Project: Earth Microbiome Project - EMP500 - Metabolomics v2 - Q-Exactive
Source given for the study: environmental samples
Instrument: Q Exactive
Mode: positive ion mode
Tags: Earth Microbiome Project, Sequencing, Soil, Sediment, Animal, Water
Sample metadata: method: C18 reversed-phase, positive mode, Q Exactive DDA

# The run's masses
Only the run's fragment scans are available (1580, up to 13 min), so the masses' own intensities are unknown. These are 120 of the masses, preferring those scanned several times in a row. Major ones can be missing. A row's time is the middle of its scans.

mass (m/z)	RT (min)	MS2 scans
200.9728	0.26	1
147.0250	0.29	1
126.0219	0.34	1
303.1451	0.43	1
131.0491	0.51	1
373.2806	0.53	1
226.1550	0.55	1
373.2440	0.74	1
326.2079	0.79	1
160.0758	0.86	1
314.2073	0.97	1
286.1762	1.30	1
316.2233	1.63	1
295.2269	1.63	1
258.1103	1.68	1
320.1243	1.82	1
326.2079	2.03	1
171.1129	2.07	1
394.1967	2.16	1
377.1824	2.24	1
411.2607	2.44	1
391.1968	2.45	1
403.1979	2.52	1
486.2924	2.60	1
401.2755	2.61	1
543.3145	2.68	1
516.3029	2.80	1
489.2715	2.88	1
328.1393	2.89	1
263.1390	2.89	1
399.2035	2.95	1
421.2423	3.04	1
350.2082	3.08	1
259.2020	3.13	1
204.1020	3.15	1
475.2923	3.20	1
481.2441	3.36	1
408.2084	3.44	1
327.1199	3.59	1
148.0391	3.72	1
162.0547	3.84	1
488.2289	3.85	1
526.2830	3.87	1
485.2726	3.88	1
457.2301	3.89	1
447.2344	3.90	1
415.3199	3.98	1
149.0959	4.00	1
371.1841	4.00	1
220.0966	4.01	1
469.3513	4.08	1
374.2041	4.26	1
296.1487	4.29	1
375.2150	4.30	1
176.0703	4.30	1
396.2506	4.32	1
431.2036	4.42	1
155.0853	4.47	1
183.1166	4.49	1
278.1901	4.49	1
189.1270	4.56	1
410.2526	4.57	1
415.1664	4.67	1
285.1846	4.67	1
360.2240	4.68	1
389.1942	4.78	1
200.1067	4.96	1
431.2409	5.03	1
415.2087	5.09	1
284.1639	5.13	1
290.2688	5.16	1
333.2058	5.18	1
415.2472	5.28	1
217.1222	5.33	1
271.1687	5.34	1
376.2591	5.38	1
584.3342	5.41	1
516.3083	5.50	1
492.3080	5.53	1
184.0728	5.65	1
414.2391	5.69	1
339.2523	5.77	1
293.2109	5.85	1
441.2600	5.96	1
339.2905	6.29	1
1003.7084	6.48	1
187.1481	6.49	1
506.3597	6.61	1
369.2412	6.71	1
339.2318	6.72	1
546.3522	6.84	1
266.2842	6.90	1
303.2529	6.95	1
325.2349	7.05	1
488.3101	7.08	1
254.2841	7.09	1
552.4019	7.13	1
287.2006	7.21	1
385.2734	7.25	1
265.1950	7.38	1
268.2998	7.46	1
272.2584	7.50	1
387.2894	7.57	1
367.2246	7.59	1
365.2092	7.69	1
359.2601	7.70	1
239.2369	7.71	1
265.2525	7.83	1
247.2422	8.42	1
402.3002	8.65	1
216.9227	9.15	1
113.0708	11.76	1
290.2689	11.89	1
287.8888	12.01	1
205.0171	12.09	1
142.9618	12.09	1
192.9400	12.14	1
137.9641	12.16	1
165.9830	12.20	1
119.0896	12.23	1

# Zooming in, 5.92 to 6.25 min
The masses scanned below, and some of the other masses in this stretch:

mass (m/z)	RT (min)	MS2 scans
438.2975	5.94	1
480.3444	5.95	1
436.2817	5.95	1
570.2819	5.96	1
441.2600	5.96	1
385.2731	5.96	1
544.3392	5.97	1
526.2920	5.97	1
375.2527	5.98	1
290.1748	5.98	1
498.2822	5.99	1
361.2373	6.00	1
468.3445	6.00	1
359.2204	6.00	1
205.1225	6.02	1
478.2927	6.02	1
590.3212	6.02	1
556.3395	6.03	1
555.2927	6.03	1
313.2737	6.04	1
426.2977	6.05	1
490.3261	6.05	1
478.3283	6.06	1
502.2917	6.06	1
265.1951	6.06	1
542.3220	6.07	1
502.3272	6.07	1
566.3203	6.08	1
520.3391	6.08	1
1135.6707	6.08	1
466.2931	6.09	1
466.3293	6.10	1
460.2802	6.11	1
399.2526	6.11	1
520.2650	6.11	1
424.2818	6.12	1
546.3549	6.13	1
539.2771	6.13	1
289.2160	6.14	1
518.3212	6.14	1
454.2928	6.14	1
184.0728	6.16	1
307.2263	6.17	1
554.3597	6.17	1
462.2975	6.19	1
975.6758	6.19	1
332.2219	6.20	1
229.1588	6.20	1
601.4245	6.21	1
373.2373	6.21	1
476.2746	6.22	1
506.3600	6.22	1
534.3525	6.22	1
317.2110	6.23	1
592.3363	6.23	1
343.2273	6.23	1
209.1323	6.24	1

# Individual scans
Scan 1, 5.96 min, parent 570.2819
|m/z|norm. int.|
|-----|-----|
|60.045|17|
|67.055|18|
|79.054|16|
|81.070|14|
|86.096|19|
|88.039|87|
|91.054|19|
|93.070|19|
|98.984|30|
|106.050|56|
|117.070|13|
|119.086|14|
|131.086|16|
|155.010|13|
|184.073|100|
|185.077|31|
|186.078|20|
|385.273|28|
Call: Tentatively the lipid LPS 22:6 (C28H44NO9P, [M+H]+). Estimated probability 0.62.
Peaks:
- 60.045: C2H6NO+
- 67.055: C5H7+
- 79.054: C6H7+
- 81.070: C6H9+
- 86.096: C5H12N+
- 88.039: C3H6NO2+
- 91.054: C7H7+
- 93.070: C7H9+
- 98.984: H4O4P+
- 106.050: C3H8NO3+
- 117.070: C9H9+
- 119.086: C9H11+
- 131.086: C10H11+
- 155.010: C3H8O5P+
- 184.073: C5H15NO4P+
- 385.273: C25H37O3+ (loss of C3H8NO6P)

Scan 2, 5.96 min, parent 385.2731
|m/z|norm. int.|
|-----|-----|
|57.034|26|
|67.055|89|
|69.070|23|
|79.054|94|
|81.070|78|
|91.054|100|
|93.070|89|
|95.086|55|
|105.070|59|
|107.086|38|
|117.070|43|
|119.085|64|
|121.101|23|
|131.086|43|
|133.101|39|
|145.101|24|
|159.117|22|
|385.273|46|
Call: Composition C25H37O3+; not identified further. Estimated probability 0.99.
Peaks:
- 57.034: C3H5O+
- 67.055: C5H7+
- 69.070: C5H9+
- 79.054: C6H7+
- 81.070: C6H9+
- 91.054: C7H7+
- 93.070: C7H9+
- 95.086: C7H11+
- 105.070: C8H9+
- 107.086: C8H11+
- 117.070: C9H9+
- 119.085: C9H11+
- 121.101: C9H13+
- 131.086: C10H11+
- 133.101: C10H13+
- 145.101: C11H13+
- 159.117: C12H15+
- 385.273: C25H37O3+ precursor

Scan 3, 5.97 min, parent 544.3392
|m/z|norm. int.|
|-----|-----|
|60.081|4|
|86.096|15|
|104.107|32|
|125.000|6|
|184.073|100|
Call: Lipid: LPC 20:4 (C28H50NO7P, [M+H]+). Double-bond position and branching are not determined.
Peaks:
- 86.096: C5H12N+
- 104.107: C5H14NO+
- 125.000: C2H6O4P+
- 184.073: C5H15NO4P+

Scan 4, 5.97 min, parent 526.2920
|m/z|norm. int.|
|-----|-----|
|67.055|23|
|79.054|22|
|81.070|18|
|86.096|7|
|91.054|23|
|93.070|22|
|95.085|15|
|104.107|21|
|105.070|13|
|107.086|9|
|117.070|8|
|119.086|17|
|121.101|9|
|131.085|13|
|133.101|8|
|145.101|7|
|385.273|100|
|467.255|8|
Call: LPE 22:6, C27H44NO7P, [M+H]+; lysophosphatidylethanolamine by its class-specific fragments. Double-bond position and branching are not determined.
Peaks:
- 67.055: C5H7+
- 79.054: C6H7+
- 81.070: C6H9+
- 91.054: C7H7+
- 93.070: C7H9+
- 95.085: C7H11+
- 105.070: C8H9+
- 107.086: C8H11+
- 117.070: C9H9+
- 119.086: C9H11+
- 121.101: C9H13+
- 131.085: C10H11+
- 133.101: C10H13+
- 145.101: C11H13+
- 385.273: C25H37O3+ (loss of C2H8NO4P)
- 467.255: C25H40O6P+ (loss of C2H5NO)

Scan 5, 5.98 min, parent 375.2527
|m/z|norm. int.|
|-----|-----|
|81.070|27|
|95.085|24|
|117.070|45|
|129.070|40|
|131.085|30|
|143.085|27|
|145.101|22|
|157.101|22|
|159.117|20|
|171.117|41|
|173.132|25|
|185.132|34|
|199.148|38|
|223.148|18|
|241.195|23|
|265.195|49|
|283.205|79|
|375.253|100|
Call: Composition C23H35O4+; not identified further. Estimated probability 1.00.
Peaks:
- 81.070: C6H9+
- 95.085: C7H11+
- 117.070: C9H9+
- 129.070: C10H9+
- 131.085: C10H11+
- 143.085: C11H11+
- 145.101: C11H13+
- 157.101: C12H13+
- 159.117: C12H15+
- 171.117: C13H15+
- 173.132: C13H17+
- 185.132: C14H17+ (loss of C9H18O4)
- 199.148: C15H19+ (loss of C8H16O4)
- 241.195: C18H25+ (loss of C5H10O4)
- 265.195: C20H25+
- 283.205: C20H27O+ (loss of C3H8O3)
- 375.253: C23H35O4+ precursor

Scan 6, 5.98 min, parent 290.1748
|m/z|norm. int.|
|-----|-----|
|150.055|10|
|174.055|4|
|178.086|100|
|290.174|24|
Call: Composition C17H24NO3+; not identified further. Estimated probability 0.97.
Peaks:
- 150.055: C8H8NO2+ (loss of C9H16O)
- 174.055: C10H8NO2+ (loss of C7H16O)
- 178.086: C10H12NO2+ (loss of C7H12O)
- 290.174: C17H24NO3+ precursor

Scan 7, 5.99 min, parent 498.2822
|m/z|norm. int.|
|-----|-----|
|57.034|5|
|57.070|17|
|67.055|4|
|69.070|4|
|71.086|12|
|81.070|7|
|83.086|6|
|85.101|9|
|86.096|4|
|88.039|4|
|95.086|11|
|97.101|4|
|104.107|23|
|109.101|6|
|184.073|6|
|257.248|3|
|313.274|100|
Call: Probably LPS 16:0, C22H44NO9P, as [M+H]+. Estimated probability 0.73.
Peaks:
- 57.034: C3H5O+
- 57.070: C4H9+
- 67.055: C5H7+
- 71.086: C5H11+
- 81.070: C6H9+
- 83.086: C6H11+
- 85.101: C6H13+
- 88.039: C3H6NO2+
- 95.086: C7H11+
- 104.107: C5H14NO+
- 109.101: C8H13+
- 184.073: C5H15NO4P+
- 313.274: C19H37O3+ (loss of C3H8NO6P)

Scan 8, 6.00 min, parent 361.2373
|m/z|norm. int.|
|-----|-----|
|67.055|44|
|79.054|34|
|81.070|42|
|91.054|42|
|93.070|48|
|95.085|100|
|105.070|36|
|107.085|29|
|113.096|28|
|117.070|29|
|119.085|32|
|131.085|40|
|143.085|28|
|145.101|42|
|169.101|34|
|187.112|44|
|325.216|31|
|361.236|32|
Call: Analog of 9-hydroxy-1,4a-dimethyl-7-propan-2-yl-2,3,4,9,10,10a-hexahydrophenanthrene-1-carboxylic acid (CC(C)c1ccc2c(c1)C(O)CC1C(C)(C(=O)O)CCCC21C); mass difference +44.0262, +C2H4O. 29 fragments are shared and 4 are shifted. Likely C22H32O4, observed as [M+H]+. Treat the relationship as a lead only.
Peaks:
- 67.055: C5H7+
- 79.054: C6H7+
- 81.070: C6H9+
- 91.054: C7H7+
- 93.070: C7H9+
- 95.085: C7H11+
- 105.070: C8H9+
- 107.085: C8H11+
- 113.096: C7H13O+
- 117.070: C9H9+
- 119.085: C9H11+
- 131.085: C10H11+
- 143.085: C11H11+
- 145.101: C11H13+
- 169.101: C13H13+ (loss of C9H20O4)
- 187.112: C13H15O+ (loss of C9H18O3)
- 361.236: C22H33O4+ precursor

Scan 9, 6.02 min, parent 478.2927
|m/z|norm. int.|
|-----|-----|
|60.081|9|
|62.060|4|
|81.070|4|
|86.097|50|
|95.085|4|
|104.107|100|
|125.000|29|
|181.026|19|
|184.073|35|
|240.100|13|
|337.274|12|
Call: Composition C23H45NO7P+; not identified further. Estimated probability 0.99. Class: Glycerophospholipids.
Peaks:
- 60.081: C3H10N+
- 62.060: C2H8NO+
- 86.097: C5H12N+
- 95.085: C7H11+
- 104.107: C5H14NO+
- 125.000: C2H6O4P+
- 181.026: C5H10O5P+
- 184.073: C5H15NO4P+
- 240.100: C8H19NO5P+
- 337.274: C21H37O3+ (loss of C2H8NO4P)

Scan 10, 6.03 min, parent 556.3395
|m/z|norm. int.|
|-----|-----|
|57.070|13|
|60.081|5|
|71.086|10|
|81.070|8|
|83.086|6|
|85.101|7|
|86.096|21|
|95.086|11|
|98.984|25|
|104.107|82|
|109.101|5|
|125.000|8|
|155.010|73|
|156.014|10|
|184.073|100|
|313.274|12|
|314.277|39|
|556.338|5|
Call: Fragments are those of a lysophosphatidylcholine. Mass fits LPC 21:5, C29H50NO7P, as [M+H]+.
Peaks:
- 57.070: C4H9+
- 60.081: C3H10N+
- 71.086: C5H11+
- 81.070: C6H9+
- 83.086: C6H11+
- 85.101: C6H13+
- 86.096: C5H12N+
- 95.086: C7H11+
- 98.984: H4O4P+
- 104.107: C5H14NO+
- 109.101: C8H13+
- 125.000: C2H6O4P+
- 155.010: C3H8O5P+
- 184.073: C5H15NO4P+
- 313.274: C19H37O3+
- 556.338: C29H51NO7P+ precursor

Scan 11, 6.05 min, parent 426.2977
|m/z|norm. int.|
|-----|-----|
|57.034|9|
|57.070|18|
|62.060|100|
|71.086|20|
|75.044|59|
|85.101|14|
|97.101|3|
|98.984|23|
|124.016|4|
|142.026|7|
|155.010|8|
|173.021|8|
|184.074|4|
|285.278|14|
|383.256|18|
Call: Probably LPE O-15:0, C20H44NO6P, as [M+H]+. Estimated probability 0.73.
Peaks:
- 57.034: C3H5O+
- 57.070: C4H9+
- 62.060: C2H8NO+
- 71.086: C5H11+
- 75.044: C3H7O2+
- 85.101: C6H13+
- 98.984: H4O4P+
- 142.026: C2H9NO4P+
- 155.010: C3H8O5P+
- 173.021: C3H10O6P+
- 285.278: C18H37O2+ (loss of C2H8NO4P)
- 383.256: C18H40O6P+ (loss of C2H5N)

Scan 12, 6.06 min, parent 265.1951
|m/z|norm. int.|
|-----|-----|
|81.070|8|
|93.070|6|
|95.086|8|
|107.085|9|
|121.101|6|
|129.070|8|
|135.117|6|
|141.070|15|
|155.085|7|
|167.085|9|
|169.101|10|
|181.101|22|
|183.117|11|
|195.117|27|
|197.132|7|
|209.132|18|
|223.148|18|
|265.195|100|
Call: Composition C20H25+; not identified further. Estimated probability 0.99.
Peaks:
- 81.070: C6H9+ (loss of C14H16)
- 93.070: C7H9+ (loss of C13H16)
- 95.086: C7H11+ (loss of C13H14)
- 107.085: C8H11+ (loss of C12H14)
- 121.101: C9H13+ (loss of C11H12)
- 129.070: C10H9+ (loss of C10H16)
- 135.117: C10H15+ (loss of C10H10)
- 141.070: C11H9+ (loss of C9H16)
- 155.085: C12H11+ (loss of C8H14)
- 167.085: C13H11+ (loss of C7H14)
- 169.101: C13H13+ (loss of C7H12)
- 181.101: C14H13+ (loss of C6H12)
- 183.117: C14H15+ (loss of C6H10)
- 195.117: C15H15+ (loss of C5H10)
- 197.132: C15H17+ (loss of C5H8)
- 209.132: C16H17+ (loss of C4H8)
- 223.148: C17H19+ (loss of C3H6)
- 265.195: C20H25+ precursor

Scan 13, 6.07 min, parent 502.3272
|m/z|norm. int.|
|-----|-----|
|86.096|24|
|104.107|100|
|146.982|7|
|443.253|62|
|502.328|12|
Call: C24H50NNaO6P+; most likely C24H50NO6P as [M+Na]+. No structure assigned. Estimated probability 1.00. Class: Glycerophospholipids.
Peaks:
- 86.096: C5H12N+
- 104.107: C5H14NO+
- 146.982: C2H5NaO4P+
- 443.253: C21H41NaO6P+ (loss of C3H9N)
- 502.328: C24H50NNaO6P+ precursor

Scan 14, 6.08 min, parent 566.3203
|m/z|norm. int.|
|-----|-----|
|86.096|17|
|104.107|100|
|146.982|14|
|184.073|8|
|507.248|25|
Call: C28H50NNaO7P+; most likely C28H50NO7P as [M+Na]+. No structure assigned. Estimated probability 0.96. Class: Glycerophospholipids.
Peaks:
- 86.096: C5H12N+
- 104.107: C5H14NO+
- 146.982: C2H5NaO4P+
- 507.248: C25H41NaO7P+ (loss of C3H9N)

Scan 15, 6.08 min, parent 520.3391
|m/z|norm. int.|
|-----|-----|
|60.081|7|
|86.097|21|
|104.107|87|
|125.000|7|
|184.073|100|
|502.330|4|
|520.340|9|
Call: LPC 18:2, C26H50NO7P, [M+H]+; lysophosphatidylcholine by its class-specific fragments.
Peaks:
- 60.081: C3H10N+
- 86.097: C5H12N+
- 104.107: C5H14NO+
- 125.000: C2H6O4P+
- 184.073: C5H15NO4P+
- 502.330: C26H49NO6P+ (loss of H2O)
- 520.340: C26H51NO7P+ precursor

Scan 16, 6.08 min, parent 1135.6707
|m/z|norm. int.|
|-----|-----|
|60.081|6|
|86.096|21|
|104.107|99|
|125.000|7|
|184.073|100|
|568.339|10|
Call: Best ion formula, uncertain: C60H101N2O14P2+. This scan alone may not settle the call. Estimated probability 0.80.
Peaks:
- 60.081: C3H10N+
- 86.096: C5H12N+
- 104.107: C5H14NO+
- 125.000: C2H6O4P+
- 184.073: C5H15NO4P+

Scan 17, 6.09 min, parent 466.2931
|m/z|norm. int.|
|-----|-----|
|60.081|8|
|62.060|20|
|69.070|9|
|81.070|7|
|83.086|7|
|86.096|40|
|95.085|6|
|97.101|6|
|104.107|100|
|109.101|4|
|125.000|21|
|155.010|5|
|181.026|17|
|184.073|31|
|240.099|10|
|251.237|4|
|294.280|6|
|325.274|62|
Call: Composition C22H45NO7P+; not identified further. Estimated probability 1.00. Class: Glycerophospholipids.
Peaks:
- 60.081: C3H10N+
- 62.060: C2H8NO+
- 69.070: C5H9+
- 81.070: C6H9+
- 83.086: C6H11+
- 86.096: C5H12N+
- 95.085: C7H11+
- 97.101: C7H13+
- 104.107: C5H14NO+
- 109.101: C8H13+
- 125.000: C2H6O4P+
- 155.010: C3H8O5P+
- 181.026: C5H10O5P+
- 184.073: C5H15NO4P+
- 240.099: C8H19NO5P+
- 325.274: C20H37O3+ (loss of C2H8NO4P)

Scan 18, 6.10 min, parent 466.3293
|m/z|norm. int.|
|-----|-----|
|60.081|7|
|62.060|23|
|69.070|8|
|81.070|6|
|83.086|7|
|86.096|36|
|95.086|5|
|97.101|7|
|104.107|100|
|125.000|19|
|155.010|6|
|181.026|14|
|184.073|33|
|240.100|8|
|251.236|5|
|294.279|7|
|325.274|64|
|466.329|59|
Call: Lipid LPC O-15:1 (C23H48NO6P, [M+H]+); chains and positions are not fixed. Estimated probability 0.90.
Peaks:
- 60.081: C3H10N+
- 62.060: C2H8NO+
- 69.070: C5H9+
- 81.070: C6H9+
- 83.086: C6H11+
- 86.096: C5H12N+
- 95.086: C7H11+
- 97.101: C7H13+
- 104.107: C5H14NO+
- 125.000: C2H6O4P+
- 155.010: C3H8O5P+
- 181.026: C5H10O5P+
- 184.073: C5H15NO4P+
- 240.100: C8H19NO5P+
- 251.236: C17H31O+
- 294.279: C19H36NO+
- 325.274: C20H37O3+
- 466.329: C23H49NO6P+ precursor

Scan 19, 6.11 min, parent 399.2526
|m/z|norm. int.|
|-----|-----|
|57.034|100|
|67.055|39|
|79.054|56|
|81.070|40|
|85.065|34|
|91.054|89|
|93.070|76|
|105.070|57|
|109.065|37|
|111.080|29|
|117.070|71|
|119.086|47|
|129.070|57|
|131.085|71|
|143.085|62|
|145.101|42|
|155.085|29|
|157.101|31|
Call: Composition C25H35O4+; not identified further. Estimated probability 0.96.
Peaks:
- 57.034: C3H5O+
- 67.055: C5H7+
- 79.054: C6H7+
- 81.070: C6H9+
- 85.065: C5H9O+
- 91.054: C7H7+
- 93.070: C7H9+
- 105.070: C8H9+
- 109.065: C7H9O+
- 111.080: C7H11O+
- 117.070: C9H9+
- 119.086: C9H11+
- 129.070: C10H9+
- 131.085: C10H11+
- 143.085: C11H11+
- 145.101: C11H13+
- 155.085: C12H11+
- 157.101: C12H13+

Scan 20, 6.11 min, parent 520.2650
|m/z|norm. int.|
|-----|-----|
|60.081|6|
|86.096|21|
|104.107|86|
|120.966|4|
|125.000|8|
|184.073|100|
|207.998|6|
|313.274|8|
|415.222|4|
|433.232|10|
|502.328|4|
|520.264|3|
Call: Composition C22H44NNaO9P+; not identified further. Estimated probability 0.91. Class: Glycerophospholipids.
Peaks:
- 60.081: C3H10N+
- 86.096: C5H12N+
- 104.107: C5H14NO+
- 207.998: C3H8NNaO6P+
- 313.274: C19H37O3+
- 433.232: C19H39NaO7P+ (loss of C3H5NO2)
- 520.264: C22H44NNaO9P+ precursor

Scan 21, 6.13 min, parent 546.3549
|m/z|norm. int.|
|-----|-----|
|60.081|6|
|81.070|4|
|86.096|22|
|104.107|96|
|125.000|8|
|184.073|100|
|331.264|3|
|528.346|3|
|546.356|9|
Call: Fragments are those of a lysophosphatidylcholine. Mass fits LPC 20:3, C28H52NO7P, as [M+H]+.
Peaks:
- 60.081: C3H10N+
- 86.096: C5H12N+
- 104.107: C5H14NO+
- 125.000: C2H6O4P+
- 184.073: C5H15NO4P+
- 546.356: C28H53NO7P+ precursor

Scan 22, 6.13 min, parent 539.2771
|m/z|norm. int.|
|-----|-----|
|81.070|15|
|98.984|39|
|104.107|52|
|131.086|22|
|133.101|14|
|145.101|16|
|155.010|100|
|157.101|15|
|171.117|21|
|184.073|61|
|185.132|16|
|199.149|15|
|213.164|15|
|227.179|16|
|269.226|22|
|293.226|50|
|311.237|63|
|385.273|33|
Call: Low-mass fragments fit 171.117 C13H15+, 157.101 C12H13+, 145.101 C11H13+, 133.101 C10H13+, 131.086 C10H11+, 104.107 C5H14NO+, 81.070 C6H9+. Commonly read as 104.107 (choline), though other structures fit.

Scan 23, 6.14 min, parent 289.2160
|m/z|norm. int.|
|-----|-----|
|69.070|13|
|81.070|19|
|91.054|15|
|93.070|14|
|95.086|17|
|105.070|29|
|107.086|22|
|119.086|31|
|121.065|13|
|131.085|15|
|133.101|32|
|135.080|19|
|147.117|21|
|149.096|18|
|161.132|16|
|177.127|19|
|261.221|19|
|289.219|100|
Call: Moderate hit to Trestolone, CC1CC2=CC(=O)CCC2C2CCC3(C)C(O)CCC3C12; C19H28O2 as [M+H]+. The formula is firmer than the structure. Alternative with the same formula: CC1C=C2CC(=O)CCC2C2CCC3(C)C(O)CCC3C12. Belongs to Lipids and lipid-like molecules / Steroids and steroid derivatives.
Peaks:
- 69.070: C5H9+
- 81.070: C6H9+
- 91.054: C7H7+ (loss of C12H22O2)
- 93.070: C7H9+ (loss of C12H20O2)
- 95.086: C7H11+ (loss of C12H18O2)
- 105.070: C8H9+ (loss of C11H20O2)
- 107.086: C8H11+ (loss of C11H18O2)
- 119.086: C9H11+ (loss of C10H18O2)
- 121.065: C8H9O+ (loss of C11H20O)
- 131.085: C10H11+ (loss of C9H18O2)
- 133.101: C10H13+ (loss of C9H16O2)
- 135.080: C9H11O+ (loss of C10H18O)
- 147.117: C11H15+ (loss of C8H14O2)
- 149.096: C10H13O+ (loss of C9H16O)
- 161.132: C12H17+ (loss of C7H12O2)
- 177.127: C12H17O+ (loss of C7H12O)
- 289.219: C19H29O2+ precursor

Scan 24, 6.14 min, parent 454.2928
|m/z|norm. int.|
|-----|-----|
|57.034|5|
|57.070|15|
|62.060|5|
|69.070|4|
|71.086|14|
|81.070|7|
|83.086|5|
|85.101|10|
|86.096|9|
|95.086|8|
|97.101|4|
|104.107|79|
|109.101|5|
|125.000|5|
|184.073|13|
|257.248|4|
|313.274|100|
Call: Composition C21H45NO7P+; not identified further. Estimated probability 1.00. Class: Glycerophospholipids.
Peaks:
- 57.034: C3H5O+
- 57.070: C4H9+
- 62.060: C2H8NO+
- 71.086: C5H11+
- 81.070: C6H9+
- 83.086: C6H11+
- 85.101: C6H13+
- 86.096: C5H12N+
- 95.086: C7H11+
- 104.107: C5H14NO+
- 109.101: C8H13+
- 125.000: C2H6O4P+
- 184.073: C5H15NO4P+
- 257.248: C16H33O2+ (loss of C5H12NO5P)
- 313.274: C19H37O3+ (loss of C2H8NO4P)

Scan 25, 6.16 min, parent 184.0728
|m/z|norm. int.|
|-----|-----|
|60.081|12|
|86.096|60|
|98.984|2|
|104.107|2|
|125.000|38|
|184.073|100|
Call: Composition C5H15NO4P+; not identified further. Estimated probability 1.00.
Peaks:
- 60.081: C3H10N+ (loss of C2H5O4P)
- 86.096: C5H12N+ (loss of H3PO4)
- 98.984: H4O4P+ (loss of C5H11N)
- 125.000: C2H6O4P+ (loss of C3H9N)
- 184.073: C5H15NO4P+ precursor

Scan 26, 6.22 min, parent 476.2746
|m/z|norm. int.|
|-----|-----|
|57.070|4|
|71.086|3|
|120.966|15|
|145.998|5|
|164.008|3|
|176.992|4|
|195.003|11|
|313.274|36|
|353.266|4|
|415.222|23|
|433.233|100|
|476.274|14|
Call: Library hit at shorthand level: LPE 16:0 | C21H44NO7P | [M+Na]+. Compound class: lysophosphatidylethanolamine.
Peaks:
- 57.070: C4H9+
- 71.086: C5H11+
- 145.998: C2H6NNaO3P+
- 164.008: C2H8NNaO4P+
- 176.992: C3H7NaO5P+
- 195.003: C3H9NaO6P+
- 313.274: C19H37O3+ (loss of C2H7NNaO4P)
- 353.266: C19H38NaO4+ (loss of C2H6NO3P)
- 415.222: C19H37NaO6P+ (loss of C2H7NO)
- 433.233: C19H39NaO7P+ (loss of C2H5N)
- 476.274: C21H44NNaO7P+ precursor

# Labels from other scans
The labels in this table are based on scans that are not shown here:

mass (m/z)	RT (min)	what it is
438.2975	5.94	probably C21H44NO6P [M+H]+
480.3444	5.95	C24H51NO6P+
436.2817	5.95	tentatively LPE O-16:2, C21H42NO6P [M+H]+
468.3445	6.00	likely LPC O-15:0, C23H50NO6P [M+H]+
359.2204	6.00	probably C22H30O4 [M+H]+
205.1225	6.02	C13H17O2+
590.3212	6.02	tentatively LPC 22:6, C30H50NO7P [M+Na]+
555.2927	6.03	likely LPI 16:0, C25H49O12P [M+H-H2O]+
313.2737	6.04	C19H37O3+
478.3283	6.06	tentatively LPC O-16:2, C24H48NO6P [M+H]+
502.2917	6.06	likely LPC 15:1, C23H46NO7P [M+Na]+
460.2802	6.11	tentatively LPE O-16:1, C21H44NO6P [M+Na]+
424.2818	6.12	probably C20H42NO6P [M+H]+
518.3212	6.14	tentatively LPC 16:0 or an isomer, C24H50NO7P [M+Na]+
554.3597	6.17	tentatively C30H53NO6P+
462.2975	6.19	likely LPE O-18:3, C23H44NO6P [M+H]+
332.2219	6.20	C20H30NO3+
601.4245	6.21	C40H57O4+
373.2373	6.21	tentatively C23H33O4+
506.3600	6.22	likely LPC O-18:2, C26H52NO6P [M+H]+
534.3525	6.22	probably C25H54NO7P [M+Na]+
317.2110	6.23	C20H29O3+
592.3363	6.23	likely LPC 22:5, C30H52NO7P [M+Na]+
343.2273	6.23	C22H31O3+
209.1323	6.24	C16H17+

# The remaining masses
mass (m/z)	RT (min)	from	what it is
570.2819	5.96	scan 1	tentatively LPS 22:6, C28H44NO9P [M+H]+
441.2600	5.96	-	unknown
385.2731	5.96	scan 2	C25H37O3+
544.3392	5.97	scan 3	LPC 20:4, C28H50NO7P [M+H]+
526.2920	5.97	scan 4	LPE 22:6, C27H44NO7P [M+H]+
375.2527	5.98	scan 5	C23H35O4+
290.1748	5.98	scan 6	C17H24NO3+
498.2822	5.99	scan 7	likely LPS 16:0, C22H44NO9P [M+H]+
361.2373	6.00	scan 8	probably C22H32O4 [M+H]+
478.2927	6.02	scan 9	C23H45NO7P+
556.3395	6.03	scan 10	LPC 21:5, C29H50NO7P [M+H]+
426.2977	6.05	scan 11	likely LPE O-15:0, C20H44NO6P [M+H]+
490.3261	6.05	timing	probably [M+Na]+ of the molecule that gives 468.3445 (likely LPC O-15:0)
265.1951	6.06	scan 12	C20H25+
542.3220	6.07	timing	probably [M+Na]+ of the molecule that gives 520.3391 (LPC 18:2)
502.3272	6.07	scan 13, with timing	probably C24H50NO6P [M+Na]+, though it may just be [M+H-H2O]+ of the molecule that gives 520.3391 (LPC 18:2)
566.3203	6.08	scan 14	probably C28H50NO7P [M+Na]+
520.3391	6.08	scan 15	LPC 18:2, C26H50NO7P [M+H]+
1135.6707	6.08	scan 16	tentatively C60H101N2O14P2+
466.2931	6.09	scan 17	C22H45NO7P+
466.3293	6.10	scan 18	LPC O-15:1, C23H48NO6P [M+H]+
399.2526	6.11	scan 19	C25H35O4+
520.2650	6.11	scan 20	C22H44NNaO9P+
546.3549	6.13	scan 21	LPC 20:3, C28H52NO7P [M+H]+
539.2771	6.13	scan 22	unknown
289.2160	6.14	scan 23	tentatively Trestolone or an isomer, C19H28O2 [M+H]+
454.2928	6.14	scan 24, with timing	probably [M+H]+ of the molecule that gives 476.2746 (putatively LPE 16:0)
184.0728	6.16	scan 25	C5H15NO4P+
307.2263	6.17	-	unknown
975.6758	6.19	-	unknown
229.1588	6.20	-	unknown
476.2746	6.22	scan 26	putatively LPE 16:0, C21H44NO7P [M+Na]+

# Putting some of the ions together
- At 6.00 min, 2 masses probably come from one molecule, likely LPC O-15:0 (C23H50NO6P): 468.3445 [M+H]+ and 490.3261 [M+Na]+.
- At 6.08 min, 2 masses probably come from one molecule, LPC 18:2 (C26H50NO7P): 520.3391 [M+H]+ and 542.3220 [M+Na]+.
- At 6.22 min, 2 masses probably come from one molecule, putatively LPE 16:0 (C21H44NO7P): 476.2746 [M+Na]+ and 454.2928 [M+H]+.